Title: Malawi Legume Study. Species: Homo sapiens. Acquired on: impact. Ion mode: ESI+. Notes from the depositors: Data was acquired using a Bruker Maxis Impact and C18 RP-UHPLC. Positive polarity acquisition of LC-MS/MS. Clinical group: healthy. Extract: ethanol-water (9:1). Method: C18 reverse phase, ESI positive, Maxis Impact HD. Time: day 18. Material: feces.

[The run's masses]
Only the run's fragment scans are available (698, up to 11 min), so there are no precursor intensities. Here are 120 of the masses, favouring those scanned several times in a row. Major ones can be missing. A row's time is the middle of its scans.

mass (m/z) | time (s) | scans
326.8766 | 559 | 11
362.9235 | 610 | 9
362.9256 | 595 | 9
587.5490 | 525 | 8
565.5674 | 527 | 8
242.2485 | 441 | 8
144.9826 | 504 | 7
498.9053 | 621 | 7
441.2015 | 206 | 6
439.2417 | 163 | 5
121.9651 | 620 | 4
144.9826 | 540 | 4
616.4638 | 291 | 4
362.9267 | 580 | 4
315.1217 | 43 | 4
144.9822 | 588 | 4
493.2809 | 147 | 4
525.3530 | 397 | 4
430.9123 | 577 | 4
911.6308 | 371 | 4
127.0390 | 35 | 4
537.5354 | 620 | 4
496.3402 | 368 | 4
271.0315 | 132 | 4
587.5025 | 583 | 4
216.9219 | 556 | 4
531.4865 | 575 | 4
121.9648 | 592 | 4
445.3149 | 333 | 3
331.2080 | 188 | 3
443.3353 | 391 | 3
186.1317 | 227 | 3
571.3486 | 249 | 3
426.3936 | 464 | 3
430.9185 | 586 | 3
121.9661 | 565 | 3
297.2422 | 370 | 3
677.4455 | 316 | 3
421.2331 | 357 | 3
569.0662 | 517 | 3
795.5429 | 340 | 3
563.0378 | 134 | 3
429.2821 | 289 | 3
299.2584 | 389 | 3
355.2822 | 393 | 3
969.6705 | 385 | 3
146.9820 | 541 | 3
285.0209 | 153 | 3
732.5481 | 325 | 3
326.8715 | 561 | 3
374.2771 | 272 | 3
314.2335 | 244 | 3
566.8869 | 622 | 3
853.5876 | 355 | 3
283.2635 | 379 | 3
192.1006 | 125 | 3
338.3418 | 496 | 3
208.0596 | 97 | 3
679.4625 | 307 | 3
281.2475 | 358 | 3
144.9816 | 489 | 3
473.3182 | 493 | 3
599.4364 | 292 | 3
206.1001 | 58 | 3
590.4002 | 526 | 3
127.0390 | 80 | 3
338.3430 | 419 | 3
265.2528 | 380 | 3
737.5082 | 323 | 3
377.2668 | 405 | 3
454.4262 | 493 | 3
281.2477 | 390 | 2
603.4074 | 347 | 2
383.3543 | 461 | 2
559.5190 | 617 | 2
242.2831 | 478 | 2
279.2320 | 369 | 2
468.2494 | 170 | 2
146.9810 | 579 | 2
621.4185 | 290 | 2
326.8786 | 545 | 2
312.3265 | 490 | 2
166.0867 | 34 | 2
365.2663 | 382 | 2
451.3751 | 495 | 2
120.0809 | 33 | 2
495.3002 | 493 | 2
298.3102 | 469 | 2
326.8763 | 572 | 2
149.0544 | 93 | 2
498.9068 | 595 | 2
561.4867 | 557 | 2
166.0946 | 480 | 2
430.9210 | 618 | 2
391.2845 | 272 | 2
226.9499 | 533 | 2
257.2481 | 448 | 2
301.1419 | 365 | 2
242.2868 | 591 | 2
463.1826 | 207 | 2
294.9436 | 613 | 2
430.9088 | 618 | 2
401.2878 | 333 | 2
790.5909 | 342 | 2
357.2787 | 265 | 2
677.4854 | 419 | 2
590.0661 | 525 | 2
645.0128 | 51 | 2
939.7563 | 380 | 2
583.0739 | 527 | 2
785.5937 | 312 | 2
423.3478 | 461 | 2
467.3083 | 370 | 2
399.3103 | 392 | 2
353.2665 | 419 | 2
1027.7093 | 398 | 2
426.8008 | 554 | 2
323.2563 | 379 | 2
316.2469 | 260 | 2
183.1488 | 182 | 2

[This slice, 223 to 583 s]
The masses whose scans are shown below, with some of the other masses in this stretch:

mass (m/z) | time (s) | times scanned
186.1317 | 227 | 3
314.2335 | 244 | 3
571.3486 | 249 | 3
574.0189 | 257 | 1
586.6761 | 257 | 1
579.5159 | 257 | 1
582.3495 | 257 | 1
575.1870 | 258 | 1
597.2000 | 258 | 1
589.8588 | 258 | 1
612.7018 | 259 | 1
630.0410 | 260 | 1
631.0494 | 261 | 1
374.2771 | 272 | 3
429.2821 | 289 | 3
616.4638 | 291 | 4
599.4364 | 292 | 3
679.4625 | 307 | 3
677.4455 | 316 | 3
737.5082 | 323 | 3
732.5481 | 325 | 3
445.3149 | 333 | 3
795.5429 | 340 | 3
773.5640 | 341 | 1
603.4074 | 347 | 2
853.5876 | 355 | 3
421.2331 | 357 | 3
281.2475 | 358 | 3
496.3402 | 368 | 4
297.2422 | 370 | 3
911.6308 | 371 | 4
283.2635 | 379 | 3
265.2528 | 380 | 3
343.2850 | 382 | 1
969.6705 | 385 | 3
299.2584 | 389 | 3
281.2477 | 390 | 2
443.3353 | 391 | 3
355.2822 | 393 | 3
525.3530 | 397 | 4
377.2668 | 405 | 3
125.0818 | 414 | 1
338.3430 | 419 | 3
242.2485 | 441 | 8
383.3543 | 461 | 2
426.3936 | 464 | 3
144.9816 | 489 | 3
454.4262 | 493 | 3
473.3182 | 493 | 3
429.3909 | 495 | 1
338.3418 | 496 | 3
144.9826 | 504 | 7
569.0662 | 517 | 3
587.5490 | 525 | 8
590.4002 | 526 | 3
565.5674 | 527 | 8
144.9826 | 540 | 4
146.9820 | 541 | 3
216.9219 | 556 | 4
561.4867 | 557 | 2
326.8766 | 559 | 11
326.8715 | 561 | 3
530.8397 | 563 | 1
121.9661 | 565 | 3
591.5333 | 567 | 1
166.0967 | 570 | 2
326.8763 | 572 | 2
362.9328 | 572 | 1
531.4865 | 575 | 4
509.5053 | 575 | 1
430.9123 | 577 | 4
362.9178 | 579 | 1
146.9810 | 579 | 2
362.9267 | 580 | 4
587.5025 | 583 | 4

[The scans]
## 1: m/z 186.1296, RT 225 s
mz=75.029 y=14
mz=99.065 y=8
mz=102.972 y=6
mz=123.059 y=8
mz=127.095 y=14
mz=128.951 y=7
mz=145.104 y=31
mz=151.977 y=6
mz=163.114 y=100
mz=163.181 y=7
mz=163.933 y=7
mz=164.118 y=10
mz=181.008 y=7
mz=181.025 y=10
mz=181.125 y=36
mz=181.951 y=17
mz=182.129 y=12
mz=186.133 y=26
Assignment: Not annotated.

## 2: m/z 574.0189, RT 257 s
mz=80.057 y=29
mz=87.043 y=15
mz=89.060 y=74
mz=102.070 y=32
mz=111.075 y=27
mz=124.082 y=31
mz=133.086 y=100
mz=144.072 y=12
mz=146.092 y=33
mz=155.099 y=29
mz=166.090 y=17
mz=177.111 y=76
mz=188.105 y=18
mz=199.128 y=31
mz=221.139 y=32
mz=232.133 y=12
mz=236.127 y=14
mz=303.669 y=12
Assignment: Low-mass fragments fit 89.060 C4H9O2+, 87.043 C4H7O2+.

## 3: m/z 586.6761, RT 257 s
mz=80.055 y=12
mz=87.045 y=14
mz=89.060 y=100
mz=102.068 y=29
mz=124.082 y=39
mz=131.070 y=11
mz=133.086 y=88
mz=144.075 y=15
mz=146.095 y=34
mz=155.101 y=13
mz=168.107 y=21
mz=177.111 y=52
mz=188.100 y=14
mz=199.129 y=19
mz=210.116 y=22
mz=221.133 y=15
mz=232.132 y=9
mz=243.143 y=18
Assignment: Low-mass fragments fit 89.060 C4H9O2+, 87.045 C4H7O2+.

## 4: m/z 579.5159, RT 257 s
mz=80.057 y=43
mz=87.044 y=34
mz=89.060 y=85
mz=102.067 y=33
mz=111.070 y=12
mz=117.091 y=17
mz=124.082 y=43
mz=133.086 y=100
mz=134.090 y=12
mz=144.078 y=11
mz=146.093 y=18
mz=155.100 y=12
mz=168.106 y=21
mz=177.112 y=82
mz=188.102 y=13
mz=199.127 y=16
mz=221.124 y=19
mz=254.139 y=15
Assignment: Low-mass fragments fit 89.060 C4H9O2+, 87.044 C4H7O2+.

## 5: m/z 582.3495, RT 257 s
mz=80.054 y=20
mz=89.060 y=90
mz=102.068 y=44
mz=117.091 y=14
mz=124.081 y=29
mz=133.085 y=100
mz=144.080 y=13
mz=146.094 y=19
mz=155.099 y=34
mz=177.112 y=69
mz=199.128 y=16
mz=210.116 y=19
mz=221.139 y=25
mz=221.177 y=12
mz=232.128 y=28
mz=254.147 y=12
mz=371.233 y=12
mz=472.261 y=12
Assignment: Tentative composition C27H52NO12+.
Assigned peaks:
- 89.060 C4H9O2+
- 117.091 C6H13O2+
- 133.085 C6H13O3+
- 144.080 C10H10N+
- 177.112 C8H17O4+
- 221.139 C10H21O5+

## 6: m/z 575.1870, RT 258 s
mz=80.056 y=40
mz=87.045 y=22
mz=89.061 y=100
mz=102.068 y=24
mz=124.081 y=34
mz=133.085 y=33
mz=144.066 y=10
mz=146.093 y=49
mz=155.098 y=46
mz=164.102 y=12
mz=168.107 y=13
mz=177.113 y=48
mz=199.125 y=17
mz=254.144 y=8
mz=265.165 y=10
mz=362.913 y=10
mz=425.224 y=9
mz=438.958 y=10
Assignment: Low-mass fragments fit 89.061 C4H9O2+, 87.045 C4H7O2+.

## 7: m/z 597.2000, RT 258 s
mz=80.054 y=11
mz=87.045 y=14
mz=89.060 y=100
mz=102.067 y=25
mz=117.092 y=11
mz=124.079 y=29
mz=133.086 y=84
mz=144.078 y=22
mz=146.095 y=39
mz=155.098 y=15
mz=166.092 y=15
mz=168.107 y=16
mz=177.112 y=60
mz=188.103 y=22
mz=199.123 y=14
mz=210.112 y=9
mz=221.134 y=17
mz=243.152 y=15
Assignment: Low-mass fragments fit 89.060 C4H9O2+, 87.045 C4H7O2+.

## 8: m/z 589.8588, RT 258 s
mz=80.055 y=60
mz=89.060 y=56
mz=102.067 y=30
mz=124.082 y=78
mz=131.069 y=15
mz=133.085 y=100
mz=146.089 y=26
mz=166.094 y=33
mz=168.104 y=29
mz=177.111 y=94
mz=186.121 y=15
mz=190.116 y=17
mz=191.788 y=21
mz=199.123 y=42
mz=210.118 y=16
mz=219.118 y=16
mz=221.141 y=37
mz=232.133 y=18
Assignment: Low-mass fragments fit 89.060 C4H9O2+.

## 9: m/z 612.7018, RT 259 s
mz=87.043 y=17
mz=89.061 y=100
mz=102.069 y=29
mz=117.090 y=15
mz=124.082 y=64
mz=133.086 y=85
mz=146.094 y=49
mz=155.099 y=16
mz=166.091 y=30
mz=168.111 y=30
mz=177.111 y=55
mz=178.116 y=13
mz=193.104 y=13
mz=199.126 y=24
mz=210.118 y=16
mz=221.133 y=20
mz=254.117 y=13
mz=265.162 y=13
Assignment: Low-mass fragments fit 89.061 C4H9O2+.

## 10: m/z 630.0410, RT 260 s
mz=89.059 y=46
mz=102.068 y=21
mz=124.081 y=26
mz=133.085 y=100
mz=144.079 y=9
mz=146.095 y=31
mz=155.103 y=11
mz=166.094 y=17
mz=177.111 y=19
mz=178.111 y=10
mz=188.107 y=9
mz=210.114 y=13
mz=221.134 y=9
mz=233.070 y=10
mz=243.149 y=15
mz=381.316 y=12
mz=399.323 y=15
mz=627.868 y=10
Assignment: Low-mass fragments fit 89.059 C4H9O2+.

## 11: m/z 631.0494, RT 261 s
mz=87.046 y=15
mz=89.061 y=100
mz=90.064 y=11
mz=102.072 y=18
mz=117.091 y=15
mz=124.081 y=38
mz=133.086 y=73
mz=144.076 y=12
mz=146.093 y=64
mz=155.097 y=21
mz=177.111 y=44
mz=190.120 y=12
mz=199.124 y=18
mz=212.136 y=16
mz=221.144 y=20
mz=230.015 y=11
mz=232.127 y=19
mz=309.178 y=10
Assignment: Low-mass fragments fit 144.076 C5H10N3O2+, 89.061 C4H9O2+.

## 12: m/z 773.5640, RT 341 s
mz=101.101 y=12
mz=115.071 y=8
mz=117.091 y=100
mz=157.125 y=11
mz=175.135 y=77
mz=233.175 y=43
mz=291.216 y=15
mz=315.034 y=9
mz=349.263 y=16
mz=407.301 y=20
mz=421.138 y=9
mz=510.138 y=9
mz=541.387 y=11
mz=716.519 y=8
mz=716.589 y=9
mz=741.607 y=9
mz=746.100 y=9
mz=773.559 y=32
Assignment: Ion C39H81O14+, likely [M+H]+ of C39H80O14; structure open.
Assigned peaks:
- 117.091 C6H13O2+
- 233.175 C12H25O4+
- 291.216 C15H31O5+
- 407.301 C21H43O7+
- 773.559 precursor
Chance of each structure for C39H80O14 [M+H]+:
- 0.39 CC(O)COC(C)COC(C)COC(C)COC(C)COC(C)COC(C)COC(C)COC(C)COC(C)COC(C)COC(C)COC(C)CO
- 0.61 not listed

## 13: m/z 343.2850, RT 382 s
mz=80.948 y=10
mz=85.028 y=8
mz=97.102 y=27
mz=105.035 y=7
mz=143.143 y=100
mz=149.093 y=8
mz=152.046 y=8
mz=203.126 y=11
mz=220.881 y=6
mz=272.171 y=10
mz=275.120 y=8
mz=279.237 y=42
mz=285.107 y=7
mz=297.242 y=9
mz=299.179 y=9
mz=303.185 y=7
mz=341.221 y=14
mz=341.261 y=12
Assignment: Tentative composition C20H39O4+.
Assigned peaks:
- 85.028 C4H5O2+
- 97.102 C7H13+
- 143.143 C9H19O+
- 203.126 C10H19O4+
- 297.242 C18H33O3+
Chance of each structure for C20H38O4 [M+H]+:
- 0.10 18-ethoxy-18-oxooctadecanoic acid, CCOC(=O)CCCCCCCCCCCCCCCCC(=O)O
- 0.03 Diethyl hexadecanedioate, CCOC(=O)CCCCCCCCCCCCCCC(=O)OCC
- 0.87 not listed

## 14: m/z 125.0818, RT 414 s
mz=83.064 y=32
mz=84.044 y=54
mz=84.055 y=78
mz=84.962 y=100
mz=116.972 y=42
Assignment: Tentative composition C5H9N4+. This scan alone may not settle the call.

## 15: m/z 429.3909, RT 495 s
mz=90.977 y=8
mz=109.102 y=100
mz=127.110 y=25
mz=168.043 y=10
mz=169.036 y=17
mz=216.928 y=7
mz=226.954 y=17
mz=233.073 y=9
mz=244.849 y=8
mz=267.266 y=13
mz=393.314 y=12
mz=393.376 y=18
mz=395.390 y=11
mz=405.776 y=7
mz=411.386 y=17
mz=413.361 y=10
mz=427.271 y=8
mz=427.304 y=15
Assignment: Tentative composition C26H53O4+. Another ion of the same compound would help confirm this.
Assigned peaks:
- 109.102 C8H13+
- 267.266 C18H35O+
- 393.376 C26H49O2+
- 411.386 C26H51O3+
- 413.361 C25H49O4+

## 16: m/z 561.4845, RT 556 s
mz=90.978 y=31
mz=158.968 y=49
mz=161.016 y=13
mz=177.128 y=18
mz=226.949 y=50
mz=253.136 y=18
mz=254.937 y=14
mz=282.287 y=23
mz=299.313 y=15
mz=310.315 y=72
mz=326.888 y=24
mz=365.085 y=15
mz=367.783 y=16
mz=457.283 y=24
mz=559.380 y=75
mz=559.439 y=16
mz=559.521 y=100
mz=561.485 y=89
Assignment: The ion is C34H66NaO4+. Another ion of the same compound would help confirm this. Much of the strong signal is not assigned to this ion.

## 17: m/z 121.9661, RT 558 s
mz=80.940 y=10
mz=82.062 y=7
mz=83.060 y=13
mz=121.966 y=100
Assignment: Reads as inorganic or metal-containing ion. This scan alone may not settle the call.

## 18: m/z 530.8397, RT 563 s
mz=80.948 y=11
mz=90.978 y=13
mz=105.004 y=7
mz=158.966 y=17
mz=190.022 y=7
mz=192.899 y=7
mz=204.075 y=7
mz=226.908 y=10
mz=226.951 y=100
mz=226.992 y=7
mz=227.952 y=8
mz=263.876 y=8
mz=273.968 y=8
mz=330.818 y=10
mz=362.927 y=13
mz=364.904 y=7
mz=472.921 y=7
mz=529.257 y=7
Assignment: Reads as inorganic or metal-containing ion. This scan alone may not settle the call.

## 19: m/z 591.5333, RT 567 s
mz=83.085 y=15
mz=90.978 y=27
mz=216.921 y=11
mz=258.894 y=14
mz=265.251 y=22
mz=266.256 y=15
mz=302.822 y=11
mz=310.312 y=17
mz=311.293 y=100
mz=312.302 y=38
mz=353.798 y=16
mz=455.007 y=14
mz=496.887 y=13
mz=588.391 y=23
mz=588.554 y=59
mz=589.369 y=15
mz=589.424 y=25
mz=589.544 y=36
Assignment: The ion is C38H71O4+. This scan alone may not settle the call. Much of the strong signal is not assigned to this ion.

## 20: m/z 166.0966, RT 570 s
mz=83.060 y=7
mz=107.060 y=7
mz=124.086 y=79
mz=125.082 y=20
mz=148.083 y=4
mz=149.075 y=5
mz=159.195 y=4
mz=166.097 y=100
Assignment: Ion C8H12N3O+, likely [M+H]+ of C8H11N3O; structure open.
Assigned peaks:
- 83.060 C4H7N2+
- 107.060 C6H7N2+
- 124.086 C6H10N3+
- 166.097 precursor
Chance of each structure for C8H11N3O [M+H]+:
- 0.09 N-(2,5-dimethylpyrimidin-4-yl)acetamide, CC(=O)Nc1nc(C)ncc1C (in silico)
- 0.04 CC(=O)Nc1cnc(C)nc1C (in silico)
- 0.04 CC(=O)Nc1nc(C)cnc1C (in silico)
- 0.83 not listed

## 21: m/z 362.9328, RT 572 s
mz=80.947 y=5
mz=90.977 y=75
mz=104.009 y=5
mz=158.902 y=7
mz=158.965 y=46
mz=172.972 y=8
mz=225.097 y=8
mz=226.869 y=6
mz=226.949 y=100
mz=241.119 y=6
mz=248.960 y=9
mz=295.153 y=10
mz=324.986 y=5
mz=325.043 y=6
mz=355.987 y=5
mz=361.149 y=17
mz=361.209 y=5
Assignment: Probably not a sample metabolite as such: salt cluster ion, C2H9O10SNa6+.

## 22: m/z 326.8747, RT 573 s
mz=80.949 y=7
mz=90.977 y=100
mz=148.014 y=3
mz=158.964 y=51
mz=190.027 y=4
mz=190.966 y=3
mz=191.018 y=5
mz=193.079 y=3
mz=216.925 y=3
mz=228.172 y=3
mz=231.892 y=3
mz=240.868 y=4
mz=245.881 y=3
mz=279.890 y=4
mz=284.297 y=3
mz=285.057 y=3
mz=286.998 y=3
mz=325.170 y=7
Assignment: Reads as inorganic or metal-containing ion.

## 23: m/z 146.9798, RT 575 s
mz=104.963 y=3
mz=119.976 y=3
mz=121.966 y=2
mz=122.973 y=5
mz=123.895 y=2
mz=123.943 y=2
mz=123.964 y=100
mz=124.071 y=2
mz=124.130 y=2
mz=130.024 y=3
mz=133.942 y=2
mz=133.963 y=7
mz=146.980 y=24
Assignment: Reads as inorganic or metal-containing ion.

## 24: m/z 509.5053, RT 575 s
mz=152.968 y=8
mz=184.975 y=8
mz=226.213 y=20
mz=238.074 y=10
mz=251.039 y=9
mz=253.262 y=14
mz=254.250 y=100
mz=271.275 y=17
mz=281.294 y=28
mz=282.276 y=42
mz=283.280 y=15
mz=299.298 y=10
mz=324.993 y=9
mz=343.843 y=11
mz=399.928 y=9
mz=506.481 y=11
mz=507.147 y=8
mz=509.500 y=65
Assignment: [M+H]+ of C32H64N2O2; a weak lead is N-[2-(tetradecanoylamino)ethyl]hexadecanamide, CCCCCCCCCCCCCCCC(=O)NCCNC(=O)CCCCCCCCCCCCC or something close to it. This scan alone may not settle the call.
Assigned peaks:
- 253.262 C16H33N2+
- 254.250 C16H32NO+
- 271.275 C16H35N2O+
- 281.294 C18H37N2+
- 509.500 precursor

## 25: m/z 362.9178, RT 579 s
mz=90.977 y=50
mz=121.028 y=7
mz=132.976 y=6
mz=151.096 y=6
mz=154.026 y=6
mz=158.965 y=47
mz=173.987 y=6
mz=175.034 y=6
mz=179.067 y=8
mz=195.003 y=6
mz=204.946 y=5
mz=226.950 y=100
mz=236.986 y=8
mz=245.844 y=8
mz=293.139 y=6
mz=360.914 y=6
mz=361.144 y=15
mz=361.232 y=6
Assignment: Reads as inorganic or metal-containing ion.

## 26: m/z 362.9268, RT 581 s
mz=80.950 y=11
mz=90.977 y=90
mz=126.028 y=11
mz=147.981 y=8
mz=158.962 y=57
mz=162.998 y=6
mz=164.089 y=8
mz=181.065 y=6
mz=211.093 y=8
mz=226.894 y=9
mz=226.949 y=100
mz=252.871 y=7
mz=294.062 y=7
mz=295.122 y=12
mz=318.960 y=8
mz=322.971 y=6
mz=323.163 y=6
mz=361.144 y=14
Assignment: Reads as salt cluster ion.

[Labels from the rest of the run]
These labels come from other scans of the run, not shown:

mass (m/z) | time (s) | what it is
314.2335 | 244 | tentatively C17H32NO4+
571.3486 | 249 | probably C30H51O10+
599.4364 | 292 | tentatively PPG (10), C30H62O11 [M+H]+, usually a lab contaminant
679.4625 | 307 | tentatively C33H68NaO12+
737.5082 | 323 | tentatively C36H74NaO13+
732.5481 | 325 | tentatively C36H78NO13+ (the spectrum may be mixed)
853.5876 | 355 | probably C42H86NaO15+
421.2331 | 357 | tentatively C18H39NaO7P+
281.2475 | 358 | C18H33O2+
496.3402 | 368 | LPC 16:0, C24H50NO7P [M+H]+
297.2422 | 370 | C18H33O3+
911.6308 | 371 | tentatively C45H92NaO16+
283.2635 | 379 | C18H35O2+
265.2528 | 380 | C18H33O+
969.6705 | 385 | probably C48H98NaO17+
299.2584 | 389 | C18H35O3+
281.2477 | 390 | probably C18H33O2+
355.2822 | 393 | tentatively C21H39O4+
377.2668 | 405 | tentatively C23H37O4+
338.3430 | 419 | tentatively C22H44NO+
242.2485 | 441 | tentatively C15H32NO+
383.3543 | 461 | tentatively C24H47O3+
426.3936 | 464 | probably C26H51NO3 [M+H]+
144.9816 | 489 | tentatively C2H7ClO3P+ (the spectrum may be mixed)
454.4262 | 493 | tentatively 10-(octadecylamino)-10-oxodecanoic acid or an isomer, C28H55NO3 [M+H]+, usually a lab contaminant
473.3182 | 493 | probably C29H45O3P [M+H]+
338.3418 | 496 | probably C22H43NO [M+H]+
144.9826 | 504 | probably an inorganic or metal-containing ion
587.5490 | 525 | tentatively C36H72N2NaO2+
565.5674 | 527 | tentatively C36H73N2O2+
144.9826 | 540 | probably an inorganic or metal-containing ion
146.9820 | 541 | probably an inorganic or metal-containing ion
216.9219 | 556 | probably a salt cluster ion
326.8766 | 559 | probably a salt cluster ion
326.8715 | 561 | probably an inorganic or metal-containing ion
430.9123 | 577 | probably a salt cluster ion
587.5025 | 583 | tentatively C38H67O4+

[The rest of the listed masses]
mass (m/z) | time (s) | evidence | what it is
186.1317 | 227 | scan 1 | unknown
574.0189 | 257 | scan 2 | unknown
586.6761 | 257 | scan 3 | unknown
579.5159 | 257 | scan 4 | unknown
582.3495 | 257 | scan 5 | tentatively C27H52NO12+
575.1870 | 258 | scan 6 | unknown
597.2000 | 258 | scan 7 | unknown
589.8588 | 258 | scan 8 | unknown
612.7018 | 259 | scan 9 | unknown
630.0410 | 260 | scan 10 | unknown
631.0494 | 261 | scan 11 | unknown
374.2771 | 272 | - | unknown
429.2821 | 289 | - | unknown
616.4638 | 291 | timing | probably [M+NH4]+ of the molecule that gives 599.4364 (tentatively PPG (10)), usually a lab contaminant
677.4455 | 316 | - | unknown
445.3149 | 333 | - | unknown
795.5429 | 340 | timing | probably [M+Na]+ of the molecule that gives 773.5640 (C39H80O14)
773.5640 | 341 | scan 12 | probably C39H80O14 [M+H]+
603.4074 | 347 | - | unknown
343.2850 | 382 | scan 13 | tentatively C20H39O4+
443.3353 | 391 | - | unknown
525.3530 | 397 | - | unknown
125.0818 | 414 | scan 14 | tentatively C5H9N4+
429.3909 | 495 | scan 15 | tentatively C26H53O4+
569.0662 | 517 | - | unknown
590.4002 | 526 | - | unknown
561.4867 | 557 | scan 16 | probably C34H66NaO4+ (the spectrum may be mixed)
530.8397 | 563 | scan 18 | probably an inorganic or metal-containing ion
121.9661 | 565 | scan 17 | probably an inorganic or metal-containing ion
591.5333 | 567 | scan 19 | probably C38H71O4+ (the spectrum may be mixed)
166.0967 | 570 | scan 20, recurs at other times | probably C8H11N3O [M+H]+ (perhaps background, or a peak's tail)
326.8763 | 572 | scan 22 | probably an inorganic or metal-containing ion
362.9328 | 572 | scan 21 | probably a salt cluster ion
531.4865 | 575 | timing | probably [M+Na]+ of the molecule that gives 509.5053 (C32H64N2O2), usually a lab contaminant
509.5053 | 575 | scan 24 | tentatively N-[2-(tetradecanoylamino)ethyl]hexadecanamide or an isomer, C32H64N2O2 [M+H]+, usually a lab contaminant
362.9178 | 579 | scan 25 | probably an inorganic or metal-containing ion
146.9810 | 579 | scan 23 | probably an inorganic or metal-containing ion
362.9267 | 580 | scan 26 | probably a salt cluster ion

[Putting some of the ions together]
- At 292 s, 2 masses probably come from one molecule, tentatively PPG (10) (C30H62O11), usually a lab contaminant: 599.4364 [M+H]+ and 616.4638 [M+NH4]+.
- At 341 s, 2 masses probably come from one molecule, C39H80O14: 773.5640 [M+H]+ and 795.5429 [M+Na]+.
- At 575 s, 2 masses probably come from one molecule, tentatively N-[2-(tetradecanoylamino)ethyl]hexadecanamide or an isomer (C32H64N2O2), usually a lab contaminant: 509.5053 [M+H]+ and 531.4865 [M+Na]+.